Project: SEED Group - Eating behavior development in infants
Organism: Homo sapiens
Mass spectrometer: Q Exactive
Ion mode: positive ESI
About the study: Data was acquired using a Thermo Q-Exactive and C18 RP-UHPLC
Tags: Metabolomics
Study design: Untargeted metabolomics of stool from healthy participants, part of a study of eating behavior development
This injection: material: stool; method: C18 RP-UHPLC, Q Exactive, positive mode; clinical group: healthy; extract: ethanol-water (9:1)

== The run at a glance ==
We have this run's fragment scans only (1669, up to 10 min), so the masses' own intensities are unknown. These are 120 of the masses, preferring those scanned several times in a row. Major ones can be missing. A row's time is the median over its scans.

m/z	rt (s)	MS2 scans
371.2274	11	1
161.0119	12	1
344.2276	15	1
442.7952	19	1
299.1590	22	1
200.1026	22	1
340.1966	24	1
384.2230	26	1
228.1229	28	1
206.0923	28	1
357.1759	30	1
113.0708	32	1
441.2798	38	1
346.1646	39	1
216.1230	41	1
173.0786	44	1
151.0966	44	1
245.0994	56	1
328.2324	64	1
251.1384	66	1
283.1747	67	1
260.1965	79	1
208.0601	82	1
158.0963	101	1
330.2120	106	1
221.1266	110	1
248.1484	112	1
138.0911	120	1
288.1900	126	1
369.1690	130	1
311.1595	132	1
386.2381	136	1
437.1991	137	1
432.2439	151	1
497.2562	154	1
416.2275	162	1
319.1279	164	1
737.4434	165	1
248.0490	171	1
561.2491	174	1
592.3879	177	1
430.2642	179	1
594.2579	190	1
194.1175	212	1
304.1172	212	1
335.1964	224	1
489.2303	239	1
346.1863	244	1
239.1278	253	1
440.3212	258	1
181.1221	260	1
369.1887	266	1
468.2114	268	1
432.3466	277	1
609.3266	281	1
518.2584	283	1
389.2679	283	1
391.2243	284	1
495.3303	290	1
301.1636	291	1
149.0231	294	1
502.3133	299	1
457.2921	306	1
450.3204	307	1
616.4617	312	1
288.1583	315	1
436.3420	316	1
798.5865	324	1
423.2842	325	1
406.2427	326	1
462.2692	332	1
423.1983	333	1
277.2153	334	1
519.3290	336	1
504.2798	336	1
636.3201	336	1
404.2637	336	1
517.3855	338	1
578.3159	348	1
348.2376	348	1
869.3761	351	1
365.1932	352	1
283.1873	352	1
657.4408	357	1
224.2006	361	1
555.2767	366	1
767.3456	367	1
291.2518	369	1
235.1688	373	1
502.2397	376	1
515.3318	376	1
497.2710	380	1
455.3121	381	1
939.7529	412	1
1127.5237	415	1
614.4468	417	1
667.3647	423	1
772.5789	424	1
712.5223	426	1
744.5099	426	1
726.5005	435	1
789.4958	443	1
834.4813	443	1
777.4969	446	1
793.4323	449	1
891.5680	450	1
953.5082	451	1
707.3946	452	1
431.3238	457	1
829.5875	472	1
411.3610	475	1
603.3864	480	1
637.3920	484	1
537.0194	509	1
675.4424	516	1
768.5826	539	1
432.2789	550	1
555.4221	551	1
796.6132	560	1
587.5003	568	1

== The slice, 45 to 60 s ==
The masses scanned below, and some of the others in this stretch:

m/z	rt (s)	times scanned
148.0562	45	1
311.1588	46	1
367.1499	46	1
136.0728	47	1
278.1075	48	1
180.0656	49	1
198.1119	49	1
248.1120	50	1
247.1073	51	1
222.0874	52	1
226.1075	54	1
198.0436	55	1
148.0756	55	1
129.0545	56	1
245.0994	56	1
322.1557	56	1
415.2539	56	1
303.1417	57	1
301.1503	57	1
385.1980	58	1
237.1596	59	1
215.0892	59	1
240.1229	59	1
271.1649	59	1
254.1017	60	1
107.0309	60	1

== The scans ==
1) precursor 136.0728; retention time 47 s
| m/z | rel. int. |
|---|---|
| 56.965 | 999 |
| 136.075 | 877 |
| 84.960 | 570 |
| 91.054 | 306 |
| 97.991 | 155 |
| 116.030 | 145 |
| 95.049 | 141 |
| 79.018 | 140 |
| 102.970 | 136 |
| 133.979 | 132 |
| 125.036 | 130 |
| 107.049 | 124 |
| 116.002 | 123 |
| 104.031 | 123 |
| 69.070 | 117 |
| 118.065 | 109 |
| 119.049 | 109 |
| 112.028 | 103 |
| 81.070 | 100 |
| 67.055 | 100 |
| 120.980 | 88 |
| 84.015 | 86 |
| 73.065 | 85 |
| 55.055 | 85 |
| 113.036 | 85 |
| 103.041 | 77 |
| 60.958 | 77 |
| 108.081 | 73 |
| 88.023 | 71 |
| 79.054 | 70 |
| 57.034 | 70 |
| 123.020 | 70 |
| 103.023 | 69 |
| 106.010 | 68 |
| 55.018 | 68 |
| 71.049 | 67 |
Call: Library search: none. No formula scored well. Fragments with one fitting formula: 81.070 C6H9+, 73.065 C4H9O+, 71.049 C4H7O+, 69.070 C5H9+, 67.055 C5H7+, 57.034 C3H5O+, 55.055 C4H7+, 55.018 C3H3O+.

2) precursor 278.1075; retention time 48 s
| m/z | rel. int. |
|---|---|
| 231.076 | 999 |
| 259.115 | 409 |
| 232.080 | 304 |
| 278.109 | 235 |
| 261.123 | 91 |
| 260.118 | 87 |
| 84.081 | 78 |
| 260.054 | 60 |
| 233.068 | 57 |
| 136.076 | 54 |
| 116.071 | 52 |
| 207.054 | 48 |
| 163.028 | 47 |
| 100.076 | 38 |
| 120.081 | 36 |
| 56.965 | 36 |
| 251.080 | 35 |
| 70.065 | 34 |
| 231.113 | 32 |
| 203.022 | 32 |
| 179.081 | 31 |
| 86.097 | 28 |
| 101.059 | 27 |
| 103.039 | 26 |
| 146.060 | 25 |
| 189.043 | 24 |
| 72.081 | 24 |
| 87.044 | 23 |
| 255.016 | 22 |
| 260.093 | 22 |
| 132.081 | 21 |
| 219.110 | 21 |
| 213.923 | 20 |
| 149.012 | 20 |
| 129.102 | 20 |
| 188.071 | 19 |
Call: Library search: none. No formula scored well. Fragments with one fitting formula: 116.071 C5H10NO2+, 84.081 C5H10N+.

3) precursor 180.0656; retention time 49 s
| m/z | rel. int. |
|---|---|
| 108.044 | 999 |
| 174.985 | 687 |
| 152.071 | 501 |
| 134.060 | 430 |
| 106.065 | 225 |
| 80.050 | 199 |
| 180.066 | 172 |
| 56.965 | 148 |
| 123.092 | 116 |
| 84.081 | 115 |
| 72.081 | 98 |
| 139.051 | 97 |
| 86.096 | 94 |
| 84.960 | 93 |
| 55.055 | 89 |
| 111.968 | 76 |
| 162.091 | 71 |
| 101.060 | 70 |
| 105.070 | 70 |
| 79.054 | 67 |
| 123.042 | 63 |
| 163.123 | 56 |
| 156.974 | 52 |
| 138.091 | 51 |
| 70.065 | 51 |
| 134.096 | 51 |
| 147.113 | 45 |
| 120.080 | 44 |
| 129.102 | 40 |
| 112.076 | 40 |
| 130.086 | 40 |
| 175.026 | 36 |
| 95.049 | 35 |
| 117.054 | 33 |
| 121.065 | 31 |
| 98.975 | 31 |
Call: Best ion formula, uncertain: C9H10NO3+. Estimated probability 0.82.
Peak formulas, by exact mass: 180.066 C9H10NO3+ precursor; 152.071 C8H10NO2+ loss of CO; 134.060 C8H8NO+ loss of CH2O2; 108.044 C6H6NO+ loss of C3H4O2; 106.065 C7H8N+ loss of C2H2O3; 105.070 C8H9+ loss of CHNO3; 80.050 C5H6N+ loss of C4H4O3; 79.054 C6H7+ loss of C3H3NO3; 55.055 C4H7+ loss of C5H3NO3

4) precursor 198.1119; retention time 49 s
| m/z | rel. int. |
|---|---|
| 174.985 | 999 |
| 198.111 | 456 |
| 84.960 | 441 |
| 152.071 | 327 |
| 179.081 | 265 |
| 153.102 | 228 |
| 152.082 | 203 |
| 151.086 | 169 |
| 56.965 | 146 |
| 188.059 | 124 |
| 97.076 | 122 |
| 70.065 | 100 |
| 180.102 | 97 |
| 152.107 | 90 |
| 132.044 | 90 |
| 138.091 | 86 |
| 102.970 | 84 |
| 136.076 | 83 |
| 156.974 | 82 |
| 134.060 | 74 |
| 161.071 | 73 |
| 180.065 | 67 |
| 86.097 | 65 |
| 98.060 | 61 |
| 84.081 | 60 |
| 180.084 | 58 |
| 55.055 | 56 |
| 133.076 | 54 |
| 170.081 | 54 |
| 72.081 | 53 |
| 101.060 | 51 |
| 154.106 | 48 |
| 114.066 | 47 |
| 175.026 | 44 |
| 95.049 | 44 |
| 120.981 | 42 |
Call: Likely formula C10H15NO3 ([M+H]+, ion C10H16NO3+). Much of the strong signal is not assigned to this ion.

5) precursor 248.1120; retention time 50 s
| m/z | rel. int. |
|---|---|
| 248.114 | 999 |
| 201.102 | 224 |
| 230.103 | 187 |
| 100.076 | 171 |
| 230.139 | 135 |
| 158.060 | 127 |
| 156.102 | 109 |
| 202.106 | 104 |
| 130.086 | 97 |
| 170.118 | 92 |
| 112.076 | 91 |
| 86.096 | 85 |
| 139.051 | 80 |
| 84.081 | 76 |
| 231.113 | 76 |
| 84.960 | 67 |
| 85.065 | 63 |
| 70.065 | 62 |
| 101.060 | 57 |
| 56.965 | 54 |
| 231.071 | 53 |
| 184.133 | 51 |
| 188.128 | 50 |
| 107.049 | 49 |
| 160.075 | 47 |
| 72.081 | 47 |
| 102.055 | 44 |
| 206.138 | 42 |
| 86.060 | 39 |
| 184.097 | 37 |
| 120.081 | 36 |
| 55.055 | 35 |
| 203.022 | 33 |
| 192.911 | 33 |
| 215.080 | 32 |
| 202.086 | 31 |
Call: Best ion formula, uncertain: C10H18NO6+. Estimated probability 0.80.
Peak formulas, by exact mass: 248.114 C10H18NO6+ precursor; 230.103 C10H16NO5+ loss of H2O; 184.097 C9H14NO3+ loss of CH2O2 + H2O; 170.118 C9H16NO2+ loss of CH2O4; 158.060 C10H8NO+; 156.102 C8H14NO2+ loss of C2H4O4; 130.086 C6H12NO2+ loss of C4H6O4; 120.081 C8H10N+; 112.076 C6H10NO+ loss of C4H8O5; 107.049 C7H7O+; 102.055 C4H8NO2+ loss of C6H10O4; 101.060 C5H9O2+ loss of C5H9NO4; 100.076 C5H10NO+ loss of C5H8O5; 86.096 C5H12N+ loss of C5H6O6; 86.060 C4H8NO+ loss of C6H10O5; 85.065 C5H9O+ loss of C5H9NO5; 84.081 C5H10N+ loss of C5H8O6; 72.081 C4H10N+ loss of C6H8O6; 70.065 C4H8N+ loss of C6H10O6; 55.055 C4H7+ loss of C6H11NO6

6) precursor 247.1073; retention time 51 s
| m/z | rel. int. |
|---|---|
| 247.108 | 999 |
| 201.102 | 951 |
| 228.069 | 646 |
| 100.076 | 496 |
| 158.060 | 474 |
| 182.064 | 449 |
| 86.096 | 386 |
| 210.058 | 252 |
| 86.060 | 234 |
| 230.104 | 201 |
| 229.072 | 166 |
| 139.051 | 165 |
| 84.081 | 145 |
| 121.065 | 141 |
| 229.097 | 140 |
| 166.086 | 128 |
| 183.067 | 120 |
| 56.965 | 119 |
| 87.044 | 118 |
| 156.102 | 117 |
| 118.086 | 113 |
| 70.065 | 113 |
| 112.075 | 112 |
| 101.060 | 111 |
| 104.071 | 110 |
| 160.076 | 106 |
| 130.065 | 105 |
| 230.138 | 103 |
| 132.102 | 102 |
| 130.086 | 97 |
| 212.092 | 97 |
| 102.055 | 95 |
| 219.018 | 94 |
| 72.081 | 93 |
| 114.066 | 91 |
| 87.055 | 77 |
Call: Likely formula C13H14N2O3 ([M+H]+, ion C13H15N2O3+). Estimated probability 0.80.
Peak formulas, by exact mass: 247.108 C13H15N2O3+ precursor; 230.104 C13H14N2O2+•; 229.097 C13H13N2O2+ loss of H2O; 201.102 C12H13N2O+ loss of CH2O2; 166.086 C9H12NO2+ loss of C4H3NO; 160.076 C10H10NO+ loss of C3H5NO2; 158.060 C10H8NO+ loss of C3H7NO2; 130.065 C9H8N+ loss of C4H7NO3; 121.065 C8H9O+ loss of C5H6N2O2; 112.075 C6H10NO+ loss of C7H5NO2; 104.071 C4H10NO2+ loss of C9H5NO; 102.055 C4H8NO2+ loss of C9H7NO; 101.060 C5H9O2+ loss of C8H6N2O; 100.076 C5H10NO+ loss of C8H5NO2; 87.055 C3H7N2O+ loss of C10H8O2; 87.044 C4H7O2+ loss of C9H8N2O; 86.060 C4H8NO+ loss of C9H7NO2; 84.081 C5H10N+ loss of C8H5NO3; 72.081 C4H10N+ loss of C9H5NO3; 70.065 C4H8N+ loss of C9H7NO3

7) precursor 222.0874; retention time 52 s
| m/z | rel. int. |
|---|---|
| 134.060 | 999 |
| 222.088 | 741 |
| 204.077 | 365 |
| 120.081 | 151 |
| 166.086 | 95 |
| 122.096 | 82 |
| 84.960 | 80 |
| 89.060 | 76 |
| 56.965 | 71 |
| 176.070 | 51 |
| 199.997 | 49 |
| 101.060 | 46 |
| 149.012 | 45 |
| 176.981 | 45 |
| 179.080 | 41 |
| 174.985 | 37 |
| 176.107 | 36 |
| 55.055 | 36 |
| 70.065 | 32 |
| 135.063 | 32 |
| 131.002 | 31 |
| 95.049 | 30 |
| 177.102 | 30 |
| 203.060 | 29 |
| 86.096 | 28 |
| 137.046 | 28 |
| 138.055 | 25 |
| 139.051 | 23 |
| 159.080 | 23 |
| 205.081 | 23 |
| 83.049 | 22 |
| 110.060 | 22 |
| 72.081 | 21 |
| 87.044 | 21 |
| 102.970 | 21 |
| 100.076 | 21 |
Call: Best ion formula, uncertain: C10H12N3O3+. The call may need more than this one scan. Estimated probability 0.83.
Peak formulas, by exact mass: 222.088 C10H12N3O3+ precursor; 204.077 C10H10N3O2+ loss of H2O; 179.080 C9H11N2O2+ loss of HNCO; 166.086 C9H12NO2+ loss of CN2O; 134.060 C8H8NO+ loss of C2H4N2O2; 122.096 C8H12N+ loss of C2N2O3; 120.081 C8H10N+ loss of C2H2N2O3; 101.060 C5H9O2+ loss of C5H3N3O; 89.060 C4H9O2+ loss of C6H3N3O

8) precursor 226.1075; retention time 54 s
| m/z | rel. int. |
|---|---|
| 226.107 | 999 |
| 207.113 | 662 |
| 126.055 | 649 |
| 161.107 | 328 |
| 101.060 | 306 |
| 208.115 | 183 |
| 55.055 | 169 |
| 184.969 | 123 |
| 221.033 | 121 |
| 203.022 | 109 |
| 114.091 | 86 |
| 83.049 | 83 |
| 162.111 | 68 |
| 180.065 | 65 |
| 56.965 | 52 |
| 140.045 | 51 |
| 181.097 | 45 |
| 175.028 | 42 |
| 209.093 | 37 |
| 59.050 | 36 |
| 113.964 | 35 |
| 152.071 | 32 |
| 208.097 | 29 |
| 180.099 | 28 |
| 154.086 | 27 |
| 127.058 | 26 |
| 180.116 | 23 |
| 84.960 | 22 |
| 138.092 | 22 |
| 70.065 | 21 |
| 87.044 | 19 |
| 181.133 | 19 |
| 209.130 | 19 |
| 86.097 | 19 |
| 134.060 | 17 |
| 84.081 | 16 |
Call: Best ion formula, uncertain: C11H16NO4+. A better scan would help confirm this.

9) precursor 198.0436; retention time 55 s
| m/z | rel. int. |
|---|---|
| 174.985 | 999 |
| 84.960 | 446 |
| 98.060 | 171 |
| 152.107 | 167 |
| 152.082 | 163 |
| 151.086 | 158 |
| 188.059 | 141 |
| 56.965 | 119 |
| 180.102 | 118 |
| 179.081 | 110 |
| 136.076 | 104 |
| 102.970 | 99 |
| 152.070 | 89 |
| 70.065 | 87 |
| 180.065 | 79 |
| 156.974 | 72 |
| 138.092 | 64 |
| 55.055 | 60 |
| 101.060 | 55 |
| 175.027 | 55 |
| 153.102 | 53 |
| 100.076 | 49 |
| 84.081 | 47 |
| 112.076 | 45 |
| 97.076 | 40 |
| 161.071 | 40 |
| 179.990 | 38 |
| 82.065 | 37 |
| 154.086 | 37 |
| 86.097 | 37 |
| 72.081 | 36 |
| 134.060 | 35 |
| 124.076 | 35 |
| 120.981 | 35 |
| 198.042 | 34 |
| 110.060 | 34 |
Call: Probably not a sample metabolite as such: calcium adduct ion, CaC7H12NO3+. Estimated probability 0.58.

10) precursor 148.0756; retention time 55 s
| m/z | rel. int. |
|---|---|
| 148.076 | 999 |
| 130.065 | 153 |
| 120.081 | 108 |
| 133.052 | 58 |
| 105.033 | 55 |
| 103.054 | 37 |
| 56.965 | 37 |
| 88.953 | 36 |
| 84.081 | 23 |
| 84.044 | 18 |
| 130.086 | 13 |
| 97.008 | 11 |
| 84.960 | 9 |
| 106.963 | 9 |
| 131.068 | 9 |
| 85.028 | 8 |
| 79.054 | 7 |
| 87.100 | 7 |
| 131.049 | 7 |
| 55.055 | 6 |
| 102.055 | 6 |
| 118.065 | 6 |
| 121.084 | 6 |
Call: Likely formula C9H9NO ([M+H]+, ion C9H10NO+). Estimated probability 0.92. Likely class: Indoles and derivatives.
Ranked candidates for C9H9NO [M+H]+: 3-methyl-1H-indol-2-ol, Cc1c(O)[nH]c2ccccc12 0.20; none of these 0.80
Peak formulas, by exact mass: 148.076 C9H10NO+ precursor; 133.052 C8H7NO+•; 131.049 C9H7O+ loss of NH3; 130.065 C9H8N+ loss of H2O; 120.081 C8H10N+ loss of CO; 105.033 C7H5O+ loss of C2H5N; 103.054 C8H7+ loss of CH3NO; 84.044 C4H6NO+ loss of C5H4; 79.054 C6H7+ loss of C3H3NO; 55.055 C4H7+ loss of C5H3NO

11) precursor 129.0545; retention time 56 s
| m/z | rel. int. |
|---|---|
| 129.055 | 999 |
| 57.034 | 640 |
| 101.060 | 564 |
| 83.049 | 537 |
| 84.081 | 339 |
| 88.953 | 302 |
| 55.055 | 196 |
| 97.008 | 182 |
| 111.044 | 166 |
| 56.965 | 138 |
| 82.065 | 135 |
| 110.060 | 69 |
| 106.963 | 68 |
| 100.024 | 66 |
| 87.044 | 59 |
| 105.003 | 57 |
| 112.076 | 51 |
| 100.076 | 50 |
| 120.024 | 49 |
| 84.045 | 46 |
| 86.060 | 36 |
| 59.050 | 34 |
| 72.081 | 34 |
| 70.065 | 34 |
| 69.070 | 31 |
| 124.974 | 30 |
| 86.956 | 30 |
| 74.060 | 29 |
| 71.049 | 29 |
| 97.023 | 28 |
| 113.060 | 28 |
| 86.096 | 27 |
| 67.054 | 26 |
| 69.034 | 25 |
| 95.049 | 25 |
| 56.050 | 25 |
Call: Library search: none. No formula scored well. Precursor loses H2O to 111.044, CO to 101.060, CH2O2 to 83.049, C2H2O3 to 55.055. Fragments with one fitting formula: 87.044 C4H7O2+, 84.045 C4H6NO+, 83.049 C5H7O+, 59.050 C3H7O+, 57.034 C3H5O+, 55.055 C4H7+.

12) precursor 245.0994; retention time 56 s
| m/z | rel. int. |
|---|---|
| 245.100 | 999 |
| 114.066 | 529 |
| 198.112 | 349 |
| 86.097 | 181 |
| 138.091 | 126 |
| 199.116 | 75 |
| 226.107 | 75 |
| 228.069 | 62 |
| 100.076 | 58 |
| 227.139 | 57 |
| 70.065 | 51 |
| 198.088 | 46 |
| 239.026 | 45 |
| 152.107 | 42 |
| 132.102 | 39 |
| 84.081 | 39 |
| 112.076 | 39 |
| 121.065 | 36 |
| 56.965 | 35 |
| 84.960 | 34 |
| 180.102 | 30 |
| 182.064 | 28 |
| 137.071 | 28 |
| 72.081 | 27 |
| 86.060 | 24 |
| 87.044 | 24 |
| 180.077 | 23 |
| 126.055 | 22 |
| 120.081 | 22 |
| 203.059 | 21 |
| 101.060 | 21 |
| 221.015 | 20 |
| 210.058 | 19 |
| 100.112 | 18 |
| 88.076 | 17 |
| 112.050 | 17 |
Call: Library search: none. No formula scored well. Fragments with one fitting formula: 152.107 C9H14NO+, 138.091 C8H12NO+, 121.065 C8H9O+, 112.076 C6H10NO+, 86.097 C5H12N+, 84.081 C5H10N+, 72.081 C4H10N+, 70.065 C4H8N+.

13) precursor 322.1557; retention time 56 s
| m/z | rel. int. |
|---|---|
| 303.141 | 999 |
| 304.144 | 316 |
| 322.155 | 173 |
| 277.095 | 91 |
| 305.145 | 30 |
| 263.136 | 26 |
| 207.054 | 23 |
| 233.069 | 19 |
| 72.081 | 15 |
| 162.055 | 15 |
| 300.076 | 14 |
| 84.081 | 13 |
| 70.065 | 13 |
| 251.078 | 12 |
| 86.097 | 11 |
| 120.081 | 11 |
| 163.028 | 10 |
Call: Best ion formula, uncertain: C16H24N3O2S+. A better scan would help confirm this. Estimated probability 0.68.
Ranked candidates for C16H23N3O2S [M+H]+: CCCCOCC(O)CCc1n[nH]c(=S)n1-c1ccccc1 0.24; none of these 0.76
Peak formulas, by exact mass: 322.155 C16H24N3O2S+ precursor; 303.141 C16H21N3OS+•

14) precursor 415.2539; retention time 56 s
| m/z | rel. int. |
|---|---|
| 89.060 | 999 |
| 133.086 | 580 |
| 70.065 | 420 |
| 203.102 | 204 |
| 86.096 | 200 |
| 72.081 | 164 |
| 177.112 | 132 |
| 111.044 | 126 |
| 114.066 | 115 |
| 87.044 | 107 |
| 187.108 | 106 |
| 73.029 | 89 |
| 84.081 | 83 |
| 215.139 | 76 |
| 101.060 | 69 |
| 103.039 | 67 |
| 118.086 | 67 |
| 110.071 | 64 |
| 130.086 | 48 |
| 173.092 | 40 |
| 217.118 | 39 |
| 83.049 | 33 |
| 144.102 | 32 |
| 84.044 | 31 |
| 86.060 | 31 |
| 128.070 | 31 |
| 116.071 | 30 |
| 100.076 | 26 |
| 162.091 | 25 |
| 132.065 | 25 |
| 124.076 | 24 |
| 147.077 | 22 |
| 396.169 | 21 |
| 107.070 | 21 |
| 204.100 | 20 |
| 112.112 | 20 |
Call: Likely formula C19H34N4O6 ([M+H]+, ion C19H35N4O6+). A better scan would help confirm this. Estimated probability 0.91.
Peak formulas, by exact mass: 215.139 C10H19N2O3+; 203.102 C8H15N2O4+; 187.108 C8H15N2O3+; 177.112 C8H17O4+; 173.092 C7H13N2O3+; 130.086 C6H12NO2+; 118.086 C5H12NO2+; 114.066 C4H8N3O+; 111.044 C6H7O2+; 110.071 C5H8N3+; 103.039 C4H7O3+; 101.060 C5H9O2+; 89.060 C4H9O2+; 87.044 C4H7O2+; 86.096 C5H12N+; 84.081 C5H10N+; 73.029 C3H5O2+; 72.081 C4H10N+; 70.065 C4H8N+

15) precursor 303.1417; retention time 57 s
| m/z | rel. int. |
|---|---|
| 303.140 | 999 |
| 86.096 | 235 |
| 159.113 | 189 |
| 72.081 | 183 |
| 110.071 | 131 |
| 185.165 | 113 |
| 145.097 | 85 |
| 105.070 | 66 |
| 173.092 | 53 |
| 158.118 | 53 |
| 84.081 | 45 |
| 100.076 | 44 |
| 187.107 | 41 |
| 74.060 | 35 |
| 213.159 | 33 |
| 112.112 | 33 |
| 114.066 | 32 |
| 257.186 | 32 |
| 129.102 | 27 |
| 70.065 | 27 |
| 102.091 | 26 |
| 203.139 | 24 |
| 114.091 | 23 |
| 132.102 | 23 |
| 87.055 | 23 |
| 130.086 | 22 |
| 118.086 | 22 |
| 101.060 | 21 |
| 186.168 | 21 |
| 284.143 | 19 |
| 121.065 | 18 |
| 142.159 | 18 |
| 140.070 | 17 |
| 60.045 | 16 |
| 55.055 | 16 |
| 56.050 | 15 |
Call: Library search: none. No formula scored well. Fragments with one fitting formula: 173.092 C7H13N2O3+, 159.113 C7H15N2O2+, 158.118 C8H16NO2+, 145.097 C6H13N2O2+, 132.102 C6H14NO2+, 129.102 C6H13N2O+, 118.086 C5H12NO2+, 112.112 C7H14N+, 105.070 C8H9+, 87.055 C3H7N2O+, 86.096 C5H12N+, 84.081 C5H10N+, 74.060 C3H8NO+, 72.081 C4H10N+, 70.065 C4H8N+, 60.045 C2H6NO+, 56.050 C3H6N+, 55.055 C4H7+.

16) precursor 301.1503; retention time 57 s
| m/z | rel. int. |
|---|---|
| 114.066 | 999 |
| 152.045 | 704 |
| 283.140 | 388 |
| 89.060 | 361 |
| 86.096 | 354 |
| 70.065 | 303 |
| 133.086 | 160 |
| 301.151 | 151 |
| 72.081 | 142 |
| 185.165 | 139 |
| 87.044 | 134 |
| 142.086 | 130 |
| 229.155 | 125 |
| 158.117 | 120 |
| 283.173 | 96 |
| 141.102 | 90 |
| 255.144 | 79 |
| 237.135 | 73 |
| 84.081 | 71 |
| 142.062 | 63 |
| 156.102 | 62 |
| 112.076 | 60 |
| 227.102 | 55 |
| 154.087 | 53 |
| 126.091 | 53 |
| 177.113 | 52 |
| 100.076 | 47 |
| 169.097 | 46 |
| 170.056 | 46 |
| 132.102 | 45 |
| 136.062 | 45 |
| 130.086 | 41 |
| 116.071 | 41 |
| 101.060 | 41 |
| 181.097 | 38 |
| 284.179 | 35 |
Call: Likely formula C12H20N4O5 ([M+H]+, ion C12H21N4O5+). Estimated probability 0.95. Likely class: Carboxylic acids and derivatives.
Peak formulas, by exact mass: 301.151 C12H21N4O5+ precursor; 283.140 C12H19N4O4+ loss of H2O; 255.144 C11H19N4O3+ loss of CH2O2; 237.135 C11H17N4O2+ loss of CH2O2 + H2O; 229.155 C11H21N2O3+ loss of CN2O2; 227.102 C10H15N2O4+ loss of C2H6N2O; 185.165 C10H21N2O+ loss of C2N2O4; 170.056 C6H8N3O3+ loss of C6H13NO2; 169.097 C8H13N2O2+ loss of C4H8N2O3; 158.117 C8H16NO2+ loss of C4H5N3O3; 156.102 C8H14NO2+ loss of C4H7N3O3; 154.087 C8H12NO2+ loss of C4H9N3O3; 152.045 C6H6N3O2+ loss of C6H15NO3; 142.086 C7H12NO2+ loss of C5H9N3O3; 142.062 C5H8N3O2+ loss of C7H13NO3; 141.102 C7H13N2O+ loss of C5H8N2O4; 132.102 C6H14NO2+ loss of C6H7N3O3; 130.086 C6H12NO2+ loss of C6H9N3O3; 126.091 C7H12NO+ loss of C5H9N3O4; 114.066 C4H8N3O+ loss of C8H13NO4; 112.076 C6H10NO+ loss of C6H11N3O4; 101.060 C5H9O2+; 100.076 C5H10NO+; 89.060 C4H9O2+; 87.044 C4H7O2+; 86.096 C5H12N+; 84.081 C5H10N+; 72.081 C4H10N+; 70.065 C4H8N+

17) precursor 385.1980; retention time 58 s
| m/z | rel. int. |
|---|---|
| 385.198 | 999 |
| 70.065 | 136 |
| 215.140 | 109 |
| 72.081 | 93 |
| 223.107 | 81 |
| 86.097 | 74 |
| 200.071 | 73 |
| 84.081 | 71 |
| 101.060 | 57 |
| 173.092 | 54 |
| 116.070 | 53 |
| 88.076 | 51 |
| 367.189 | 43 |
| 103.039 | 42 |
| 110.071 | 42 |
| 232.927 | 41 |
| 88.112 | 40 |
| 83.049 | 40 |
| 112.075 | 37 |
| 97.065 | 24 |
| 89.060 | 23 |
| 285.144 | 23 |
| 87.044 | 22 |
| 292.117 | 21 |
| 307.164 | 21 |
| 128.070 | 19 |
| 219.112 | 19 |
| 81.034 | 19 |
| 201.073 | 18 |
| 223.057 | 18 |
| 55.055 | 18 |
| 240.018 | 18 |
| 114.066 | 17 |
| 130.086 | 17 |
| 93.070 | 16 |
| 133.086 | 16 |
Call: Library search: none. Tentative formulas, best first: C18H29N2O7+, score 0.10. Precursor loses H2O to 367.189. Fragments with one fitting formula: 173.092 C7H13N2O3+, 130.086 C6H12NO2+, 116.070 C5H10NO2+, 110.071 C5H8N3+, 103.039 C4H7O3+, 97.065 C6H9O+, 93.070 C7H9+, 89.060 C4H9O2+, 88.112 C5H14N+, 88.076 C4H10NO+, 87.044 C4H7O2+, 86.097 C5H12N+, 84.081 C5H10N+, 81.034 C5H5O+, 72.081 C4H10N+, 70.065 C4H8N+, 55.055 C4H7+.

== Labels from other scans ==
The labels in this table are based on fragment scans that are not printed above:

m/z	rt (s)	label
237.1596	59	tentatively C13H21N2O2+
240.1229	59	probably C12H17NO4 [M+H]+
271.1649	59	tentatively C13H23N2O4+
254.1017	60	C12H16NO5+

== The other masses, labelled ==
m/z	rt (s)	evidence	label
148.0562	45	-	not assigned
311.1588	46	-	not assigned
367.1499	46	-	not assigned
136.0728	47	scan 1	not assigned
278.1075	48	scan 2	not assigned
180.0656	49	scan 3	tentatively C9H10NO3+
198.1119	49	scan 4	probably C10H15NO3 [M+H]+ (the spectrum may be mixed)
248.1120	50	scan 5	tentatively C10H18NO6+
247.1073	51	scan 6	probably C13H14N2O3 [M+H]+
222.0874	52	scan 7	tentatively C10H12N3O3+
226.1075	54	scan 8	tentatively C11H16NO4+
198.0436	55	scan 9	probably a calcium adduct ion
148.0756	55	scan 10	probably C9H9NO [M+H]+
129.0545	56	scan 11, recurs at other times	not assigned (perhaps background, or a peak's tail)
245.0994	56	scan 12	not assigned
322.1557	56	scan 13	tentatively C16H24N3O2S+
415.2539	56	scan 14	probably C19H34N4O6 [M+H]+
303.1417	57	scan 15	not assigned
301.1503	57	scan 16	probably C12H20N4O5 [M+H]+
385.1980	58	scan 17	not assigned
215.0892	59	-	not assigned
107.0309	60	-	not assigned